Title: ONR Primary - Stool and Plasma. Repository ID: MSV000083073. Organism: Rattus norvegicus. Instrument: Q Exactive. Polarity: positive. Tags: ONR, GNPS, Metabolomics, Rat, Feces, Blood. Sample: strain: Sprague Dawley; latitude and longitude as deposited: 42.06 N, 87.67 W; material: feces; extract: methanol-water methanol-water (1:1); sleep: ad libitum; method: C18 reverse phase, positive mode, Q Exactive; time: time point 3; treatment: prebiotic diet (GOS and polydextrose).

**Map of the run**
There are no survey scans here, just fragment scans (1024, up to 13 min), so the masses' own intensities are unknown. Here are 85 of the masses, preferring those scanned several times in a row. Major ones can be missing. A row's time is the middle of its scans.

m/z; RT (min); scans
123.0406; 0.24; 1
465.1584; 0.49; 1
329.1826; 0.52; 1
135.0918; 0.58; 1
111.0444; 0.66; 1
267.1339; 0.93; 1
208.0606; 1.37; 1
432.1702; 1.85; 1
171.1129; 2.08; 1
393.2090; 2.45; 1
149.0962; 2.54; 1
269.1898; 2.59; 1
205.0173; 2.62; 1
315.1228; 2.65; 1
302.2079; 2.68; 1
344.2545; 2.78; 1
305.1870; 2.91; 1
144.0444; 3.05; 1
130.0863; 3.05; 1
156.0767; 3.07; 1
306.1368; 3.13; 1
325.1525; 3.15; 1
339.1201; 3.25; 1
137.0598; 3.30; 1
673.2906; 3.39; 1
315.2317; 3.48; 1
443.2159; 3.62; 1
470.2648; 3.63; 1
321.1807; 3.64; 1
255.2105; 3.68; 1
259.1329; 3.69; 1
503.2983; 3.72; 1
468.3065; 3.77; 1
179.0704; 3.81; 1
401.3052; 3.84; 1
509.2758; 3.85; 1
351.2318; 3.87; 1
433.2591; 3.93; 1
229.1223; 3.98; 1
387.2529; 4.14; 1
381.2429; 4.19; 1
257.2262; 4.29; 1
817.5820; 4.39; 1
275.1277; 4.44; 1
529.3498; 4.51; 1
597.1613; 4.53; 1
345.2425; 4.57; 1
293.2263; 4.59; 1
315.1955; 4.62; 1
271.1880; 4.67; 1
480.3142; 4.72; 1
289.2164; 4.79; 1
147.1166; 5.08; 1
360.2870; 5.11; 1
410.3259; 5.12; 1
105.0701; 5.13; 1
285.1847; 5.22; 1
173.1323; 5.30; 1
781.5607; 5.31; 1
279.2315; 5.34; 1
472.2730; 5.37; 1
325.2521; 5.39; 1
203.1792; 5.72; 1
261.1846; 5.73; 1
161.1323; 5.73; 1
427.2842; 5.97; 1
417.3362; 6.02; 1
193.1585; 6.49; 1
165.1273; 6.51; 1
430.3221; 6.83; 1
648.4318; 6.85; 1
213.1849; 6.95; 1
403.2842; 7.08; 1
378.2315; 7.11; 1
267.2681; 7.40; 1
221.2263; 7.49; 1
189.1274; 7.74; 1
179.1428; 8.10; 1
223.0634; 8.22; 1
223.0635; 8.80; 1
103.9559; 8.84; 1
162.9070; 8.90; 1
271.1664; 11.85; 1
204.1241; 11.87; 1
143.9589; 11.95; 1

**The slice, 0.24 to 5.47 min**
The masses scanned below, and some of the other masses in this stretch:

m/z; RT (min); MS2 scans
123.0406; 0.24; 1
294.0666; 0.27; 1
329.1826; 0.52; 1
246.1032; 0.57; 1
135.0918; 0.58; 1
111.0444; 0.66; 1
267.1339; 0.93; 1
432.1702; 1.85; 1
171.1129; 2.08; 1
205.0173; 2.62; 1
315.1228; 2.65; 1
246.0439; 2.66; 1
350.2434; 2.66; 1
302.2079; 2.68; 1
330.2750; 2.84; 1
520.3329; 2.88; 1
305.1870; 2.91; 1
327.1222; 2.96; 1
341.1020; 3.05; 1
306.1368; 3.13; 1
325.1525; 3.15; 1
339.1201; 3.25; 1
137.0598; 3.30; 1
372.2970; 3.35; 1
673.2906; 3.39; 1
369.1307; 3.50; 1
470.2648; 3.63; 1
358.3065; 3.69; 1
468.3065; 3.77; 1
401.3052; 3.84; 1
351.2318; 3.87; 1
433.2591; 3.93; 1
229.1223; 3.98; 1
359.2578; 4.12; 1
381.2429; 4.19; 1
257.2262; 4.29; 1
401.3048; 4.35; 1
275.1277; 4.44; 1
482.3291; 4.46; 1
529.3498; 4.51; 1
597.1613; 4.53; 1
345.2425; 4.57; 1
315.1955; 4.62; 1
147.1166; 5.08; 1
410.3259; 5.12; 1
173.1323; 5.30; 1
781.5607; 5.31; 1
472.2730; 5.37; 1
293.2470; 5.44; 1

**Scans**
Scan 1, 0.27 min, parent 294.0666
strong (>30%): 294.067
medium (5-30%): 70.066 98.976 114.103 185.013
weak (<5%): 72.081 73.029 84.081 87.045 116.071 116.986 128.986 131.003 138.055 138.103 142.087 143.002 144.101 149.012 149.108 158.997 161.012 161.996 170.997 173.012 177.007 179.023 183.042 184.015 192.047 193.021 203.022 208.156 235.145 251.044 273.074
Small ions: 142.087 C7H12NO2+, 87.045 C4H7O2+, 84.081 C5H10N+, 73.029 C3H5O2+, 72.081 C4H10N+. No formula scored well. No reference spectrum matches.

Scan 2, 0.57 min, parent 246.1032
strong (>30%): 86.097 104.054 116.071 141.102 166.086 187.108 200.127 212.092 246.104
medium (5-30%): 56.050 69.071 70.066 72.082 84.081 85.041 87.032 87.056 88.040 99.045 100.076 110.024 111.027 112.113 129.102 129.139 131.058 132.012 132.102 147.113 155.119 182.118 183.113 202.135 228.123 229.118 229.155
Small ions: 155.119 C8H15N2O+, 141.102 C7H13N2O+, 129.102 C6H13N2O+, 87.056 C3H7N2O+. No formula scored well. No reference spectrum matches.

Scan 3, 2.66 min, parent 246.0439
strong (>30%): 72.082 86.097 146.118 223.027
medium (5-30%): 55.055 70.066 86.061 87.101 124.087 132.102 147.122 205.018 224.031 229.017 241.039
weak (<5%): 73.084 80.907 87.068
Small ions: 86.061 C4H8NO+, 72.082 C4H10N+, 70.066 C4H8N+. No formula scored well. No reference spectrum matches.

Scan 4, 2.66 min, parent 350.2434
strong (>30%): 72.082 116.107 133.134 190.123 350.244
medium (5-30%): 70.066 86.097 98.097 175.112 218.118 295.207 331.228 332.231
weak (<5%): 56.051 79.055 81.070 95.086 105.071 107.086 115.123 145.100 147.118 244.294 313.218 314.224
C19H32N3O3+; most likely C19H31N3O3 as [M+H]+. No structure assigned. Confidence 0.94. Class: Carboxylic acids and derivatives.
Annotated peaks:
70.066 = C4H8N+
72.082 = C4H10N+
81.070 = C6H9+
86.097 = C5H12N+
98.097 = C6H12N+
105.071 = C8H9+
115.123 = C6H15N2+
116.107 = C6H14NO+
133.134 = C6H17N2O+
147.118 = C11H15+
175.112 = C12H15O+
190.123 = C12H16NO+
218.118 = C13H16NO2+
350.244 = precursor

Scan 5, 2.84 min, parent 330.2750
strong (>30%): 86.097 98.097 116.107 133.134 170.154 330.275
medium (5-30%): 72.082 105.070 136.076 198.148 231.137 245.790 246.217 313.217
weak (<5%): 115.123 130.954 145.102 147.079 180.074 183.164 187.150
C17H36N3O3+; most likely C17H35N3O3 as [M+H]+. No structure assigned. Confidence 0.97. Class: Carboxylic acids and derivatives.
Annotated peaks:
72.082 = C4H10N+
86.097 = C5H12N+
98.097 = C6H12N+
105.070 = C8H9+
115.123 = C6H15N2+
116.107 = C6H14NO+
133.134 = C6H17N2O+
136.076 = C8H10NO+
170.154 = C10H20NO+
187.150 = C14H19+
330.275 = precursor

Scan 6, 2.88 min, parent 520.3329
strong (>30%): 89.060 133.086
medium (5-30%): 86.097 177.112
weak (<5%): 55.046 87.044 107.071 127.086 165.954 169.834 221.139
Composition C22H50NO12+; not identified further. Confidence 0.98. Class: Organooxygen compounds.
Annotated peaks:
87.044 = C4H7O2+
89.060 = C4H9O2+
133.086 = C6H13O3+
177.112 = C8H17O4+
221.139 = C10H21O5+

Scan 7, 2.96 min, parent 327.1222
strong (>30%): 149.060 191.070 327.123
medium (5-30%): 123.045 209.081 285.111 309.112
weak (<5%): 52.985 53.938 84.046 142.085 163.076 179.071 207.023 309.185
Composition C19H19O5+; not identified further. Confidence 0.94.
Annotated peaks:
123.045 = C7H7O2+
149.060 = C9H9O2+
163.076 = C10H11O2+
191.070 = C11H11O3+
209.081 = C11H13O4+
309.112 = C19H17O4+ (H2O lost)
327.123 = precursor

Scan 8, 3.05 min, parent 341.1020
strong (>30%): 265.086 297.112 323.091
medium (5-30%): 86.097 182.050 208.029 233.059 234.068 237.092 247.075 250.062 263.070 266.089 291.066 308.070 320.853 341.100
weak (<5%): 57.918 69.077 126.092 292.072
C19H17O6+; most likely C19H16O6 as [M+H]+. No structure assigned. Confidence 0.95.
Annotated peaks:
234.068 = C16H10O2+•
237.092 = C16H13O2+
263.070 = C17H11O3+ (C2H6O3 lost)
265.086 = C17H13O3+ (C2H4O3 lost)
291.066 = C18H11O4+
297.112 = C18H17O4+ (CO2 lost)
323.091 = C19H15O5+ (H2O lost)
341.100 = precursor

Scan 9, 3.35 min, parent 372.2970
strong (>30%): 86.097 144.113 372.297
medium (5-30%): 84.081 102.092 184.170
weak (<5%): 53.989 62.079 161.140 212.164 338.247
Formula candidates: C18H38N5O3+, score 0.62. Top candidate: [M+H]+ of C18H37N5O3. Under C18H38N5O3+: assigned ions: 212.164 C12H22NO2+, 184.170 C11H22NO+, 144.113 C6H14N3O+, 102.092 C5H12NO+, 86.097 C5H12N+, 84.081 C5H10N+. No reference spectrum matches.

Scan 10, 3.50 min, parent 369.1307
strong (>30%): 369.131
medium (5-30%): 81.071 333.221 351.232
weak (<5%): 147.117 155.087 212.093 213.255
Tentative composition C19H22NaO6+.

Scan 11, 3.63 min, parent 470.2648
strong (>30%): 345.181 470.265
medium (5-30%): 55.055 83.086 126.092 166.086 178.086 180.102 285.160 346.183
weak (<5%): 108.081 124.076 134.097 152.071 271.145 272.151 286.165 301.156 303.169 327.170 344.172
Composition C26H36N3O5+; not identified further. Possibly formed in the source. Confidence 0.91.
Annotated peaks:
55.055 = C4H7+
83.086 = C6H11+
126.092 = C7H12NO+
152.071 = C8H10NO2+
166.086 = C9H12NO2+
180.102 = C10H14NO2+
285.160 = C17H21N2O2+
345.181 = C19H25N2O4+
470.265 = precursor

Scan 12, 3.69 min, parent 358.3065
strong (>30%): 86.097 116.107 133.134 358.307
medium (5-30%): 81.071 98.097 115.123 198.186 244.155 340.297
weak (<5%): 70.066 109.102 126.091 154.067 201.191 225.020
C19H40N3O3+; most likely C19H39N3O3 as [M+H]+. No structure assigned. Confidence 0.91. Class: Carboxylic acids and derivatives.
Annotated peaks:
81.071 = C6H9+
86.097 = C5H12N+
98.097 = C6H12N+
115.123 = C6H15N2+
116.107 = C6H14NO+
133.134 = C6H17N2O+
198.186 = C12H24NO+
340.297 = C19H38N3O2+ (H2O lost)
358.307 = precursor

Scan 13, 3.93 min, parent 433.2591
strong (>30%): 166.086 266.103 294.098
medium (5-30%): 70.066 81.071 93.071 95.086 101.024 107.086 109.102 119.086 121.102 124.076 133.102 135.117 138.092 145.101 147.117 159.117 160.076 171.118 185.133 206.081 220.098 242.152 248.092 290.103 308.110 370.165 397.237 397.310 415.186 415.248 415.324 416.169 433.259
Small ions: 171.118 C13H15+, 160.076 C10H10NO+, 159.117 C12H15+, 147.117 C11H15+, 145.101 C11H13+, 138.092 C8H12NO+, 135.117 C10H15+, 133.102 C10H13+, 124.076 C7H10NO+, 121.102 C9H13+, 119.086 C9H11+, 109.102 C8H13+, 107.086 C8H11+, 101.024 C4H5O3+, 95.086 C7H11+, 81.071 C6H9+, 70.066 C4H8N+. No formula scored well. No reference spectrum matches.

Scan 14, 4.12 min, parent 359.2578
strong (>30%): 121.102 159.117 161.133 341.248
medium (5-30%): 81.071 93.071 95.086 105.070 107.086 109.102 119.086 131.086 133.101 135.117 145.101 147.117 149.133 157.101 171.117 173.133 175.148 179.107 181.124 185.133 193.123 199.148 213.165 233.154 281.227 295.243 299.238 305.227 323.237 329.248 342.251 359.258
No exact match. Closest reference: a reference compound, CC(CCC(=O)O)C1CCC2C3C(O)C(C)C4CC(O)CCC4(C)C3CC(O)C12C ([M+H-2H2O]+ 387.2894), shifted by -28.0313 (-C2H4). (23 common, 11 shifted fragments) That gives C23H35O3+. The link is tentative.
Annotated peaks:
81.071 = C6H9+
93.071 = C7H9+
95.086 = C7H11+
105.070 = C8H9+
107.086 = C8H11+
109.102 = C8H13+
119.086 = C9H11+
121.102 = C9H13+
131.086 = C10H11+
133.101 = C10H13+
135.117 = C10H15+
145.101 = C11H13+
147.117 = C11H15+
149.133 = C11H17+
157.101 = C12H13+
159.117 = C12H15+
161.133 = C12H17+
171.117 = C13H15+
173.133 = C13H17+
175.148 = C13H19+
179.107 = C11H15O2+
185.133 = C14H17+
193.123 = C12H17O2+
199.148 = C15H19+
213.165 = C16H21+
233.154 = C15H21O2+
305.227 = C23H29+ (3 H2O lost)
323.237 = C23H31O+ (2 H2O lost)
341.248 = C23H33O2+ (H2O lost)
359.258 = precursor

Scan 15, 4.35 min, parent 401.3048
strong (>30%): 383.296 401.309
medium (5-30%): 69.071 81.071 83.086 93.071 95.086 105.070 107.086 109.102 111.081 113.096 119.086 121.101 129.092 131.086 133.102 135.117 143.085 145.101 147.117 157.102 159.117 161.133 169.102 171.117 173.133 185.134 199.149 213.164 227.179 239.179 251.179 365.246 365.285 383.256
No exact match. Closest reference: cholic acid, CC(CCC(=O)O)C1CCC2C3C(O)CC4CC(O)CCC4(C)C3CC(O)C12C ([M+H-2H2O]+ 373.2737), shifted by +28.0313 (+C2H4). 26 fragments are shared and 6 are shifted. That gives C26H41O3+. The scaffold is a hypothesis.
Annotated peaks:
81.071 = C6H9+
83.086 = C6H11+
93.071 = C7H9+
95.086 = C7H11+
105.070 = C8H9+
107.086 = C8H11+
109.102 = C8H13+
119.086 = C9H11+
121.101 = C9H13+
129.092 = C7H13O2+
131.086 = C10H11+
133.102 = C10H13+
135.117 = C10H15+
145.101 = C11H13+
147.117 = C11H15+
157.102 = C12H13+
159.117 = C12H15+
161.133 = C12H17+
169.102 = C13H13+
171.117 = C13H15+
173.133 = C13H17+
185.134 = C14H17+
199.149 = C15H19+
213.164 = C16H21+
365.285 = C26H37O+ (2 H2O lost)
383.296 = C26H39O2+ (H2O lost)
401.309 = precursor

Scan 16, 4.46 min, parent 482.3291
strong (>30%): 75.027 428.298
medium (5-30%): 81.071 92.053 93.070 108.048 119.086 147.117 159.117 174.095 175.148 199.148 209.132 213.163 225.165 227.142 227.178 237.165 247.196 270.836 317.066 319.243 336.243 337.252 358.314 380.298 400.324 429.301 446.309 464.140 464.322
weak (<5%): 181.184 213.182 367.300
C27H48NO4S+; most likely C27H47NO4S as [M+H]+. No structure assigned. Confidence 0.94. Class: Steroids and steroid derivatives.
Structure candidates for C27H47NO4S [M+H]+, most likely first:
CSCCNC(=O)CCC(C)C1CCC2C3C(O)CC4CC(O)CCC4(C)C3CC(O)C12C, p=0.52
CSCCNC(=O)CCC(C)C1CCC2C3C(O)C(O)C4CC(O)CCC4(C)C3CCC12C, p=0.23
something else, p=0.25
Annotated peaks:
75.027 = C3H7S+
81.071 = C6H9+
92.053 = C3H10NS+
93.070 = C7H9+
108.048 = C3H10NOS+
119.086 = C9H11+
147.117 = C11H15+
159.117 = C12H15+
174.095 = C8H16NOS+
175.148 = C13H19+
199.148 = C15H19+
209.132 = C16H17+
213.163 = C16H21+
225.165 = C17H21+
237.165 = C18H21+
319.243 = C24H31+
358.314 = C21H44NOS+
367.300 = C26H39O+
380.298 = C23H42NOS+
400.324 = C23H46NO2S+ (C4H2O2 lost)
428.298 = C27H42NOS+ (3 H2O lost)
446.309 = C27H44NO2S+ (2 H2O lost)
464.322 = C27H46NO3S+ (H2O lost)

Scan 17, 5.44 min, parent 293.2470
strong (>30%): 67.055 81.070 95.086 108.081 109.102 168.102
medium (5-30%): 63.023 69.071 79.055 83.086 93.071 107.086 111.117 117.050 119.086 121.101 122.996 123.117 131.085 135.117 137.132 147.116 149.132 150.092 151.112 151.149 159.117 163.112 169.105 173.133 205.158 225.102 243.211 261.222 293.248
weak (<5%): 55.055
Composition C19H33O2+; not identified further. Confidence 0.93.
Annotated peaks:
55.055 = C4H7+
63.023 = C5H3+
67.055 = C5H7+
69.071 = C5H9+
79.055 = C6H7+
81.070 = C6H9+
83.086 = C6H11+
93.071 = C7H9+
95.086 = C7H11+
107.086 = C8H11+
109.102 = C8H13+
111.117 = C8H15+
119.086 = C9H11+
121.101 = C9H13+
123.117 = C9H15+
131.085 = C10H11+
135.117 = C10H15+
137.132 = C10H17+
149.132 = C11H17+
151.112 = C10H15O+
151.149 = C11H19+
159.117 = C12H15+
163.112 = C11H15O+
243.211 = C18H27+
261.222 = C18H29O+ (CH4O lost)
293.248 = precursor

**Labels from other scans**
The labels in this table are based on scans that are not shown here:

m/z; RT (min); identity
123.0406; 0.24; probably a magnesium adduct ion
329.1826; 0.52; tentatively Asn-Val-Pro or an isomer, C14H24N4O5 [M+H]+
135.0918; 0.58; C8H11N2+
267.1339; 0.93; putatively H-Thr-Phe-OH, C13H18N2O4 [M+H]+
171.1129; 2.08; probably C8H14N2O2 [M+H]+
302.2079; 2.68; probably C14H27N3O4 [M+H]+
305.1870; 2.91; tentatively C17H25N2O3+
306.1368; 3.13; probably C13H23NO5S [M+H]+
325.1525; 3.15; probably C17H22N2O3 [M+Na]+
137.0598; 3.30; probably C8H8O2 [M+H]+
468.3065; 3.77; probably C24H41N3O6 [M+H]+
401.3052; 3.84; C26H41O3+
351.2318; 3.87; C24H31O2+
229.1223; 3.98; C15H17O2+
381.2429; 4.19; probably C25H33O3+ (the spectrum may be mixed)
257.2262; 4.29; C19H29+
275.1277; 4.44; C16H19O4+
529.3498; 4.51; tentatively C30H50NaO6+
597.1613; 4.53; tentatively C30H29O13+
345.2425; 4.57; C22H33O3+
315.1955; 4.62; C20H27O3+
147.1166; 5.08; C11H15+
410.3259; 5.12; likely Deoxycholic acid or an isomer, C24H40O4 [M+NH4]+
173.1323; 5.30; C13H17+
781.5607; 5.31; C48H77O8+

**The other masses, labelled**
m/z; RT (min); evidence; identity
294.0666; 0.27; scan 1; no label
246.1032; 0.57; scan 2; no label
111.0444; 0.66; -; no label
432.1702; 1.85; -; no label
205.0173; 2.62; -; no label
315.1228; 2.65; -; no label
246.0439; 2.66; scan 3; no label
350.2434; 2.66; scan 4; probably C19H31N3O3 [M+H]+
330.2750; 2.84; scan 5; probably C17H35N3O3 [M+H]+
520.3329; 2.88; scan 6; C22H50NO12+
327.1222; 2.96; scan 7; C19H19O5+
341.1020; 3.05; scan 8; probably C19H16O6 [M+H]+
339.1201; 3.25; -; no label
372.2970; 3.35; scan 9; no label
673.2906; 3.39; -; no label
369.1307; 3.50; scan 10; tentatively C19H22NaO6+
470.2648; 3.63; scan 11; probably C26H36N3O5+
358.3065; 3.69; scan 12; probably C19H39N3O3 [M+H]+
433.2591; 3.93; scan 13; no label
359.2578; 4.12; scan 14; C23H35O3+
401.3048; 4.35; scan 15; C26H41O3+
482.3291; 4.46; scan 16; probably C27H47NO4S [M+H]+
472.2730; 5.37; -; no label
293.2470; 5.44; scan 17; C19H33O2+